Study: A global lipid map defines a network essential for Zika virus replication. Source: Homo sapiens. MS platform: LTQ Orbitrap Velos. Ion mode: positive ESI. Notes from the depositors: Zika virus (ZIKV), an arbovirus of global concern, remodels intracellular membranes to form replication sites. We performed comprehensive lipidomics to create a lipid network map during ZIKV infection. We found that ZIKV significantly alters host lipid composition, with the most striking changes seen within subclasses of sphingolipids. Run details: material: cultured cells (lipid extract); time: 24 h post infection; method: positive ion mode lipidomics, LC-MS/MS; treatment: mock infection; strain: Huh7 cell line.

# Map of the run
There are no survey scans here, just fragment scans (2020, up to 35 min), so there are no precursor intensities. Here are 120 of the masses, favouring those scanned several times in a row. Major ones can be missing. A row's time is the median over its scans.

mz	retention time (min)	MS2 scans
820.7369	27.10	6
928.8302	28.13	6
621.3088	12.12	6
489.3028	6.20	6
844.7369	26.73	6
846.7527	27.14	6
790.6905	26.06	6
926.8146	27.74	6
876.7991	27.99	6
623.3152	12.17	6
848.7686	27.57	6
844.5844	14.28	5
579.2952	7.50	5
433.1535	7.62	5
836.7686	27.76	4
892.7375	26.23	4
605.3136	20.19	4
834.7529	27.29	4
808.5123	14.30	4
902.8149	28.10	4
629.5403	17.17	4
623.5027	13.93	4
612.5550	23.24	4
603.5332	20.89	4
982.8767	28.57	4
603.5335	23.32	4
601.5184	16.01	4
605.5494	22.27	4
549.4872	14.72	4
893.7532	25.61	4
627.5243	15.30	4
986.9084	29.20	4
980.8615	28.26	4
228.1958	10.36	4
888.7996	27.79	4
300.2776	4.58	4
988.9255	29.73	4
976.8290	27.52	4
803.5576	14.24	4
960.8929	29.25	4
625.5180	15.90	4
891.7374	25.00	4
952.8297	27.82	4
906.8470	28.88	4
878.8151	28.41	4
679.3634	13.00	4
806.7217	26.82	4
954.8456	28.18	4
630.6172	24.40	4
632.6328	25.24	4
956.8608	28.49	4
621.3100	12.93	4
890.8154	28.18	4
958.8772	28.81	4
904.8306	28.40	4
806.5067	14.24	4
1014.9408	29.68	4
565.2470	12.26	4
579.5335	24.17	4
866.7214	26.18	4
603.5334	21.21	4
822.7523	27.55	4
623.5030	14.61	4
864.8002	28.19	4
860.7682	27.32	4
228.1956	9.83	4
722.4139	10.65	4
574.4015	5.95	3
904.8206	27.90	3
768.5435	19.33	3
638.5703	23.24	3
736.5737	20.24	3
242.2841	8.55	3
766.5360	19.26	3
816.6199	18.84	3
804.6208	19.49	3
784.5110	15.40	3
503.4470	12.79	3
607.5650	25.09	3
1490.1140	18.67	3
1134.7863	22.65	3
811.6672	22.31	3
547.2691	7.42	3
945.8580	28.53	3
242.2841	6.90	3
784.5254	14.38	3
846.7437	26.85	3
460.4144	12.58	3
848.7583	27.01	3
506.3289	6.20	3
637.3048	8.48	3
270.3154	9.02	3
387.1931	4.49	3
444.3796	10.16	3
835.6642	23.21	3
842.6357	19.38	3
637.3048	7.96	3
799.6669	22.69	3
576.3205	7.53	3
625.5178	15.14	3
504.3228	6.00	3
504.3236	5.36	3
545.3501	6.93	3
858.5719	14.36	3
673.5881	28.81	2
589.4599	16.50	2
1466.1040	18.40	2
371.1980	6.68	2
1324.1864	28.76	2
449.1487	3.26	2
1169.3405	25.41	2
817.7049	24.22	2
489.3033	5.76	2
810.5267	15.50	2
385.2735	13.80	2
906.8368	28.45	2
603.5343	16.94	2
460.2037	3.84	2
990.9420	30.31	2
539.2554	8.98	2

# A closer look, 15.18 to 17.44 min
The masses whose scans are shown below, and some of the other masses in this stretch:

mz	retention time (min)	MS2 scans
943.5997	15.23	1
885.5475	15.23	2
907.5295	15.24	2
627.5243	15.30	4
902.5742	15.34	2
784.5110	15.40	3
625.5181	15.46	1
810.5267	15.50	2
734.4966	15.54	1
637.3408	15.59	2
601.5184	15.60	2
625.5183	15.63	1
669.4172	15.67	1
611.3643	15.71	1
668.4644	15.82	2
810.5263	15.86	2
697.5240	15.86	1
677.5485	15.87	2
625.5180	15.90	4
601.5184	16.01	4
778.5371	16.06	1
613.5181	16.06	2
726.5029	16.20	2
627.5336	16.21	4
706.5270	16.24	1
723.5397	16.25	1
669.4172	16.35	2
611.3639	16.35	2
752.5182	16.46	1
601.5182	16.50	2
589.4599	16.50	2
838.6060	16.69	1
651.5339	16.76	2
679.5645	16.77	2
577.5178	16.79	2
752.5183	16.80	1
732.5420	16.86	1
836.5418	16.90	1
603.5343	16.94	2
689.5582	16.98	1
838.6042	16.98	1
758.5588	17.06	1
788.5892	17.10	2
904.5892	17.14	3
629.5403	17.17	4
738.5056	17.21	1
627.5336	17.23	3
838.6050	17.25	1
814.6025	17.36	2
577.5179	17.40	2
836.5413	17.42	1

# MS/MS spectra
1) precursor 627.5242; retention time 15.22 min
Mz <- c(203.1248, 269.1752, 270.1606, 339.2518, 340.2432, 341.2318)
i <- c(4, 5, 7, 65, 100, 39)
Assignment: Tentative composition C41H69O4+. The selected precursor is its M+2 isotope peak.

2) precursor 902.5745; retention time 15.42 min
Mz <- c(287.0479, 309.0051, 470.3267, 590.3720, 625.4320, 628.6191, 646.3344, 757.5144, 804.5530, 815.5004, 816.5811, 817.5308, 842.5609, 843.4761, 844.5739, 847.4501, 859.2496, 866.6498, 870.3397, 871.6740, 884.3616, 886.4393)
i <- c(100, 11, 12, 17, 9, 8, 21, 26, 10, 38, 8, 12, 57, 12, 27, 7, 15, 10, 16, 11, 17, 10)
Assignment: Tentative composition C47H85NO13P+. This scan alone may not settle the call.

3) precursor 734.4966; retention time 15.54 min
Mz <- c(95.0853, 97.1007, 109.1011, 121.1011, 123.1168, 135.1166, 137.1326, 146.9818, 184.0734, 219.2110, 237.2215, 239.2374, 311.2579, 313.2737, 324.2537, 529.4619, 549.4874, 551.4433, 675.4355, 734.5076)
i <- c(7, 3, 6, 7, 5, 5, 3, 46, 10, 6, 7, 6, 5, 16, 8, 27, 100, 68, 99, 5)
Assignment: Tentative composition C38H73NO10P+. This scan alone may not settle the call.
Peaks:
- 551.4433 = C30H64O6P+
- 549.4874 = C35H65O4+
- 529.4619 = C35H61O3+
- 324.2537 = C19H34NO3+
- 313.2737 = C19H37O3+
- 311.2579 = C19H35O3+
- 239.2374 = C16H31O+
- 237.2215 = C16H29O+
- 219.2110 = C16H27+
- 184.0734 = C5H15NO4P+
- 135.1166 = C10H15+
- 123.1168 = C9H15+
- 121.1011 = C9H13+
- 109.1011 = C8H13+
- 95.0853 = C7H11+

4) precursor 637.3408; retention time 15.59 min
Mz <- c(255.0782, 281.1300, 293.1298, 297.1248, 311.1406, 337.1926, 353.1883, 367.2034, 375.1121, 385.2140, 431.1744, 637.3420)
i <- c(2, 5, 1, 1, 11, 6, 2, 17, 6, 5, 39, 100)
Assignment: Formula candidates: C34H55O7P2+ 0.64. The first would be C34H54O7P2 as [M+H]+. Assuming C34H55O7P2+: fragment formulas: 431.1744 C20H33O6P2+, 375.1121 C16H25O6P2+, 367.2034 C20H32O4P+, 353.1883 C19H30O4P+, 337.1926 C19H30O3P+, 311.1406 C16H24O4P+, 281.1300 C15H22O3P+, 255.0782 C12H16O4P+.

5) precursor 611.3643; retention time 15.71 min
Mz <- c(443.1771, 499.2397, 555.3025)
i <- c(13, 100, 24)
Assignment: Tentative composition C40H52O3P+. Likely class: Benzene and substituted derivatives.
Peaks:
- 555.3025 = C36H44O3P+ (C4H8 lost)
- 499.2397 = C32H36O3P+
- 443.1771 = C28H28O3P+
Candidates for C40H51O3P [M+H]+, with the chance of each:
- CC(C)(C)c1ccc(OP(Oc2ccc(-c3ccccc3)cc2)Oc2ccc(C(C)(C)C)cc2C(C)(C)C)c(C(C)(C)C)c1 (in silico) (10%)
- not listed (90%)

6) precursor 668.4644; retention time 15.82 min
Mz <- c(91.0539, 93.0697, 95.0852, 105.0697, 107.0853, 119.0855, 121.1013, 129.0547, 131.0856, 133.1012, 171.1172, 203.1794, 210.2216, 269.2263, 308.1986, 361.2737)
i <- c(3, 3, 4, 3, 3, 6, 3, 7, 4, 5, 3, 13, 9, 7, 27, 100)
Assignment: Ion formula C37H67NO7P+; adduct and structure open. Likely class: Glycerophospholipids.
Peaks:
- 361.2737 = C23H37O3+
- 308.1986 = C14H31NO4P+
- 269.2263 = C20H29+
- 210.2216 = C14H28N+
- 203.1794 = C15H23+
- 133.1012 = C10H13+
- 131.0856 = C10H11+
- 129.0547 = C6H9O3+
- 119.0855 = C9H11+
- 95.0852 = C7H11+

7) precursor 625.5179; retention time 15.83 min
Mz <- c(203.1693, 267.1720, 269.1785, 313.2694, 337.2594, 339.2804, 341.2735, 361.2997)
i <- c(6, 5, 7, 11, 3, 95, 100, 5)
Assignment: Tentative composition C41H69O4+. This scan alone may not settle the call. Some main peaks are unassigned, so the spectrum may be mixed.

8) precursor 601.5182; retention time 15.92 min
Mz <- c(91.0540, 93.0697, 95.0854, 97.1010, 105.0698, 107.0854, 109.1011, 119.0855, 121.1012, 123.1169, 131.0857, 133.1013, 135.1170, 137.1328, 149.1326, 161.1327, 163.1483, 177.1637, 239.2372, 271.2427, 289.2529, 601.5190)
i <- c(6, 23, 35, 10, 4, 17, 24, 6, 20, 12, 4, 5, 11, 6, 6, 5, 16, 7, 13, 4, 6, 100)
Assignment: Likely formula C39H70O5 ([M+H-H2O]+, ion C39H69O4+).
Peaks:
- 601.5190 = C39H69O4+ (precursor)
- 289.2529 = C20H33O+
- 271.2427 = C20H31+
- 239.2372 = C16H31O+
- 177.1637 = C13H21+
- 163.1483 = C12H19+
- 161.1327 = C12H17+
- 149.1326 = C11H17+
- 137.1328 = C10H17+
- 135.1170 = C10H15+
- 133.1013 = C10H13+
- 131.0857 = C10H11+
- 123.1169 = C9H15+
- 121.1012 = C9H13+
- 119.0855 = C9H11+
- 109.1011 = C8H13+
- 107.0854 = C8H11+
- 105.0698 = C8H9+
- 97.1010 = C7H13+
- 95.0854 = C7H11+
- 93.0697 = C7H9+
- 91.0540 = C7H7+

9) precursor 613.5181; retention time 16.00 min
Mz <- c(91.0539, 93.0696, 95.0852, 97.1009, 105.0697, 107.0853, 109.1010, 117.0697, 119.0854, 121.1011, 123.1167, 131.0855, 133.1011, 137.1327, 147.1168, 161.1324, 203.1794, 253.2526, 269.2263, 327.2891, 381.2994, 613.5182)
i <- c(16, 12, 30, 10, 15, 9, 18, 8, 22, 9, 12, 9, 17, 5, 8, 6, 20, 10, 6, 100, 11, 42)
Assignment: Tentative composition C40H69O4+.
Peaks:
- 613.5182 = C40H69O4+ (precursor)
- 381.2994 = C23H41O4+
- 327.2891 = C20H39O3+
- 269.2263 = C20H29+
- 253.2526 = C17H33O+
- 203.1794 = C15H23+
- 161.1324 = C12H17+
- 147.1168 = C11H15+
- 137.1327 = C10H17+
- 133.1011 = C10H13+
- 131.0855 = C10H11+
- 123.1167 = C9H15+
- 121.1011 = C9H13+
- 119.0854 = C9H11+
- 117.0697 = C9H9+
- 109.1010 = C8H13+
- 107.0853 = C8H11+
- 105.0697 = C8H9+
- 97.1009 = C7H13+
- 95.0852 = C7H11+
- 93.0696 = C7H9+
- 91.0539 = C7H7+

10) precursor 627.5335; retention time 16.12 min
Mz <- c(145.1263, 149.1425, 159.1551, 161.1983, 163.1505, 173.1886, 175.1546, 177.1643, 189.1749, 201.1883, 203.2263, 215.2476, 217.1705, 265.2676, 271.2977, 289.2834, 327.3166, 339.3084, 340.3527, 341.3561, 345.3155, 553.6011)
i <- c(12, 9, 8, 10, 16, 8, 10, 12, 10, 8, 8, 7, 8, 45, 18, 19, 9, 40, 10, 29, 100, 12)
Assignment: Tentative composition C41H71O4+.

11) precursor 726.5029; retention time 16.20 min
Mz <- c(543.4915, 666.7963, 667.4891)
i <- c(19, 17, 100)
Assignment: Likely formula C38H74NO8P ([M+Na]+, ion C38H74NNaO8P+). This scan alone may not settle the call.
Peaks:
- 543.4915 = C33H68O3P+

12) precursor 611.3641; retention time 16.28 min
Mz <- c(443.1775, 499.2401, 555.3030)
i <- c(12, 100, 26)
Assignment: Tentative composition C40H52O3P+.
Peaks:
- 555.3030 = C36H44O3P+ (C4H8 lost)
- 499.2401 = C32H36O3P+
- 443.1775 = C28H28O3P+
Candidates for C40H51O3P [M+H]+, with the chance of each:
- CC(C)(C)c1ccc(OP(Oc2ccc(-c3ccccc3)cc2)Oc2ccc(C(C)(C)C)cc2C(C)(C)C)c(C(C)(C)C)c1 (in silico) (10%)
- not listed (90%)

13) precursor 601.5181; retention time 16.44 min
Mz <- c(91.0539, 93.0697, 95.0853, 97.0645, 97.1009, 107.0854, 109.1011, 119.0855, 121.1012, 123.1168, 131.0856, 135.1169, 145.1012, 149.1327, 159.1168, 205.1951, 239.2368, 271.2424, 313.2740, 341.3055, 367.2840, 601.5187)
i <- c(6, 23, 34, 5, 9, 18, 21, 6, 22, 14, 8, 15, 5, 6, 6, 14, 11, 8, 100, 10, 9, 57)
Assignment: Tentative composition C39H69O4+.
Peaks:
- 601.5187 = C39H69O4+ (precursor)
- 367.2840 = C22H39O4+
- 341.3055 = C21H41O3+
- 313.2740 = C19H37O3+
- 271.2424 = C20H31+
- 239.2368 = C16H31O+
- 205.1951 = C15H25+
- 159.1168 = C12H15+
- 149.1327 = C11H17+
- 145.1012 = C11H13+
- 135.1169 = C10H15+
- 131.0856 = C10H11+
- 123.1168 = C9H15+
- 121.1012 = C9H13+
- 119.0855 = C9H11+
- 109.1011 = C8H13+
- 107.0854 = C8H11+
- 97.1009 = C7H13+
- 97.0645 = C6H9O+
- 95.0853 = C7H11+
- 93.0697 = C7H9+
- 91.0539 = C7H7+

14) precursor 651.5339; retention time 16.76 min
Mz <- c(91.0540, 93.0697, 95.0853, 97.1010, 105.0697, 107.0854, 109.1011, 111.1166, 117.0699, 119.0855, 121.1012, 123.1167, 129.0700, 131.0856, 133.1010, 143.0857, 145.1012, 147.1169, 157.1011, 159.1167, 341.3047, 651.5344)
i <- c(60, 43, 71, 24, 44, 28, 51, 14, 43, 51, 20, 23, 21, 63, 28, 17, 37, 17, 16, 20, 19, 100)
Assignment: Likely formula C43H72O5 ([M+H-H2O]+, ion C43H71O4+). Likely class: Glycerolipids.
Peaks:
- 651.5344 = C43H71O4+ (precursor)
- 341.3047 = C21H41O3+
- 159.1167 = C12H15+
- 157.1011 = C12H13+
- 147.1169 = C11H15+
- 145.1012 = C11H13+
- 143.0857 = C11H11+
- 133.1010 = C10H13+
- 131.0856 = C10H11+
- 129.0700 = C10H9+
- 123.1167 = C9H15+
- 121.1012 = C9H13+
- 119.0855 = C9H11+
- 117.0699 = C9H9+
- 111.1166 = C8H15+
- 109.1011 = C8H13+
- 107.0854 = C8H11+
- 105.0697 = C8H9+
- 97.1010 = C7H13+
- 95.0853 = C7H11+
- 93.0697 = C7H9+
- 91.0540 = C7H7+

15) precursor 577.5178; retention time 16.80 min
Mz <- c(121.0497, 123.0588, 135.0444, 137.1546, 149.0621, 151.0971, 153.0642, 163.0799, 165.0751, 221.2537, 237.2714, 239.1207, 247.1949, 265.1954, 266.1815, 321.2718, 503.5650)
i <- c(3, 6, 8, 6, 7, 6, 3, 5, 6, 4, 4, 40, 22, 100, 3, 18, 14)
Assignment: Likely formula C37H70O5 ([M+H-H2O]+, ion C37H69O4+). Likely class: Glycerolipids. This scan alone may not settle the call.
Peaks:
- 265.1954 = C20H25+
- 151.0971 = C6H15O4+
- 135.0444 = C8H7O2+

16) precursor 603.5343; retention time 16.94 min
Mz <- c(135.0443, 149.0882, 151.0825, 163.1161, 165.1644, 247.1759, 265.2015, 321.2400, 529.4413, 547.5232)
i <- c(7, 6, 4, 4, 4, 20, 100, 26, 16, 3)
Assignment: Ion formula C39H71O4+; adduct and structure open. This scan alone may not settle the call. Some main peaks are unassigned, so the spectrum may be mixed.

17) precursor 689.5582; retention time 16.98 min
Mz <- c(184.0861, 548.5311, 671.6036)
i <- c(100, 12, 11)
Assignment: Likely formula C38H77N2O6P ([M+H]+, ion C38H78N2O6P+).

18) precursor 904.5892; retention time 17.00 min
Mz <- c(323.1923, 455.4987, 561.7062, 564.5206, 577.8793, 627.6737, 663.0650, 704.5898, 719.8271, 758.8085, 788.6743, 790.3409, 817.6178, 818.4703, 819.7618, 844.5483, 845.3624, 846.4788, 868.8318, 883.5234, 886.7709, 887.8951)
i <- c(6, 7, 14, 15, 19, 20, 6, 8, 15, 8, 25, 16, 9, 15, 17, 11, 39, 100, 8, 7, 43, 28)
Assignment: Tentative composition C47H87NO13P+. Some main peaks are unassigned, so the spectrum may be mixed.

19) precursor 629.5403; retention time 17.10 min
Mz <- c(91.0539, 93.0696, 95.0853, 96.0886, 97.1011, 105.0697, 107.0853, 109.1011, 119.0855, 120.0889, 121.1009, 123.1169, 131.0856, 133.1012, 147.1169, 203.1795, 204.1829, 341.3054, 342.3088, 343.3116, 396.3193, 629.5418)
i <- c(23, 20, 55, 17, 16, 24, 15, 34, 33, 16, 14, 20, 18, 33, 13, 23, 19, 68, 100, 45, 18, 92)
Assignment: By mass alone: 147.1169 C11H15+, 133.1012 C10H13+, 131.0856 C10H11+, 123.1169 C9H15+, 121.1009 C9H13+, 119.0855 C9H11+, 109.1011 C8H13+, 107.0853 C8H11+, 105.0697 C8H9+, 97.1011 C7H13+, 95.0853 C7H11+, 93.0696 C7H9+, 91.0539 C7H7+. Possible markers: 91.0539 (benzyl or tropylium).

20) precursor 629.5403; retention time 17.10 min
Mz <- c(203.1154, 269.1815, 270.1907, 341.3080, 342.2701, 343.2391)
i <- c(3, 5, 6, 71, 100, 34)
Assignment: Tentative composition C41H71O4+. The selected precursor is its M+2 isotope peak.

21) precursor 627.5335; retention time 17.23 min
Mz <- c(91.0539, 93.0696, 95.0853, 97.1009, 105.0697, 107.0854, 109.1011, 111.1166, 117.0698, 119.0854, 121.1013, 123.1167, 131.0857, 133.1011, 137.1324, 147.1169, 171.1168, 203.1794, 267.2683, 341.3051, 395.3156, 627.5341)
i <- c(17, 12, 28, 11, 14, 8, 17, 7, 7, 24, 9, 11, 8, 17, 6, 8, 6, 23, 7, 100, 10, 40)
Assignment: Tentative composition C41H71O4+.
Peaks:
- 627.5341 = C41H71O4+ (precursor)
- 395.3156 = C24H43O4+
- 341.3051 = C21H41O3+
- 267.2683 = C18H35O+
- 203.1794 = C15H23+
- 171.1168 = C13H15+
- 147.1169 = C11H15+
- 137.1324 = C10H17+
- 133.1011 = C10H13+
- 131.0857 = C10H11+
- 123.1167 = C9H15+
- 121.1013 = C9H13+
- 119.0854 = C9H11+
- 117.0698 = C9H9+
- 111.1166 = C8H15+
- 109.1011 = C8H13+
- 107.0854 = C8H11+
- 105.0697 = C8H9+
- 97.1009 = C7H13+
- 95.0853 = C7H11+
- 93.0696 = C7H9+
- 91.0539 = C7H7+

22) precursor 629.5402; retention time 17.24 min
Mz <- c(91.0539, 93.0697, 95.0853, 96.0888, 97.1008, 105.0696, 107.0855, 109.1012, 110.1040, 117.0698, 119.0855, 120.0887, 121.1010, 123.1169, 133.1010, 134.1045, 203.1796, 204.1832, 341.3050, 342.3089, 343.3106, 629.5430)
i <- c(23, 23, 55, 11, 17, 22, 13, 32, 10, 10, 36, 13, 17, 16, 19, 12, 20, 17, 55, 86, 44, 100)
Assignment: Tentative composition C41H71O4+. Likely class: Glycerolipids. The selected precursor is its M+2 isotope peak.

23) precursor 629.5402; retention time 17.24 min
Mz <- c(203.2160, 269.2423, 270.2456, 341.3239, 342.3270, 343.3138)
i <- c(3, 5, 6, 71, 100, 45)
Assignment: Tentative composition C41H71O4+. The selected precursor is its M+2 isotope peak.

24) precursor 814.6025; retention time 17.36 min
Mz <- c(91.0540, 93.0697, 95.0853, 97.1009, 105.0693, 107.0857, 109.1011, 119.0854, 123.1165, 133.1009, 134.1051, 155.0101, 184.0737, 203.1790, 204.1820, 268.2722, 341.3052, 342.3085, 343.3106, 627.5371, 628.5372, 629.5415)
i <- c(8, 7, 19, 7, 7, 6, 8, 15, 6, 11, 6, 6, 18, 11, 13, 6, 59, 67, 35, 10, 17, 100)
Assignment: By mass alone: 133.1009 C10H13+, 123.1165 C9H15+, 119.0854 C9H11+, 109.1011 C8H13+, 107.0857 C8H11+, 105.0693 C8H9+, 97.1009 C7H13+, 95.0853 C7H11+, 93.0697 C7H9+, 91.0540 C7H7+.

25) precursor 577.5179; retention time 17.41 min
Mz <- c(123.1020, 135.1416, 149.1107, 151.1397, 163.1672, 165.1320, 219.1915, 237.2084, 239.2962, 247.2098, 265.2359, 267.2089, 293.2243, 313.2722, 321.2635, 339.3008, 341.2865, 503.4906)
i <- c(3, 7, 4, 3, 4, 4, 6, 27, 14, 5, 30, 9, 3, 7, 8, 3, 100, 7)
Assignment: Ion formula C37H69O4+; adduct and structure open. This scan alone may not settle the call. Some main peaks are unassigned, so the spectrum may be mixed.

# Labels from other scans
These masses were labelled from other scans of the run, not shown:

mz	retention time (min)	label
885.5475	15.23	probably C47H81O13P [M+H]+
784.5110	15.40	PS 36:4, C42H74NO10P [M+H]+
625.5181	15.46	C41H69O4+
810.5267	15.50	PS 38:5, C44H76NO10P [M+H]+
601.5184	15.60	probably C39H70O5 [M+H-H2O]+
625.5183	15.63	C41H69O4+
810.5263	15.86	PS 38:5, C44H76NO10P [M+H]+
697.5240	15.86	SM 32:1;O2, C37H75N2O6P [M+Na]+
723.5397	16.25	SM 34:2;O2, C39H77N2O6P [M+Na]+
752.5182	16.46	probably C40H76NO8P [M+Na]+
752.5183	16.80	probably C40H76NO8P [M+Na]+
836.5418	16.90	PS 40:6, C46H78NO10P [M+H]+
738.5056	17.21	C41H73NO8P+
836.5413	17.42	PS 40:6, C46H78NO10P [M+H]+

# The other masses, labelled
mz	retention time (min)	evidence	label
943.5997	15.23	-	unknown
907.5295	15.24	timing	probably [M+Na]+ of the molecule that gives 885.5475 (C47H81O13P)
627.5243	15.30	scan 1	perhaps an isotope peak of C41H69O4+
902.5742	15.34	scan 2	tentatively C47H85NO13P+
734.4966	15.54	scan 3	tentatively C38H73NO10P+
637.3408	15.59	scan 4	unknown
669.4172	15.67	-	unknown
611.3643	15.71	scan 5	tentatively C40H52O3P+
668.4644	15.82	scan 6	C37H67NO7P+
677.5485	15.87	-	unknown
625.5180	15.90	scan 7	tentatively C41H69O4+ (the spectrum may be mixed)
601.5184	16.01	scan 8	probably C39H70O5 [M+H-H2O]+
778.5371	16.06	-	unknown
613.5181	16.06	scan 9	tentatively C40H69O4+
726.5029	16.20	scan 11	probably C38H74NO8P [M+Na]+
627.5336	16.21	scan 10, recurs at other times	tentatively C41H71O4+ (perhaps background, or a peak's tail)
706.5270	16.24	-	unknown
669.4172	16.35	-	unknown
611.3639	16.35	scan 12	tentatively C40H52O3P+
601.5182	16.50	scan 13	tentatively C39H69O4+
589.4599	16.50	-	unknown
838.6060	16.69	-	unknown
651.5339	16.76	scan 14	probably C43H72O5 [M+H-H2O]+
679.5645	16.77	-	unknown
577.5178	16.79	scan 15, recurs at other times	probably C37H70O5 [M+H-H2O]+ (perhaps background, or a peak's tail)
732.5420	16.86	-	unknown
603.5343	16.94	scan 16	probably C39H71O4+ (the spectrum may be mixed)
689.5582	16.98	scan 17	probably C38H77N2O6P [M+H]+
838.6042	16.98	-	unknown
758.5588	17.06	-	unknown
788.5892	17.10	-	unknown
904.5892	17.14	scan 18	tentatively C47H87NO13P+ (the spectrum may be mixed)
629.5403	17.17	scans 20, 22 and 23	perhaps an isotope peak of C41H71O4+
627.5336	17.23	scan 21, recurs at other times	tentatively C41H71O4+ (perhaps background, or a peak's tail)
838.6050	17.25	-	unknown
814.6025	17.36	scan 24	unknown
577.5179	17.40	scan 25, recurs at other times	probably C37H69O4+ (the spectrum may be mixed) (perhaps background, or a peak's tail)

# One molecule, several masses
- At 15.23 min, 2 masses probably come from one molecule, C47H81O13P: 885.5475 [M+H]+ and 907.5295 [M+Na]+.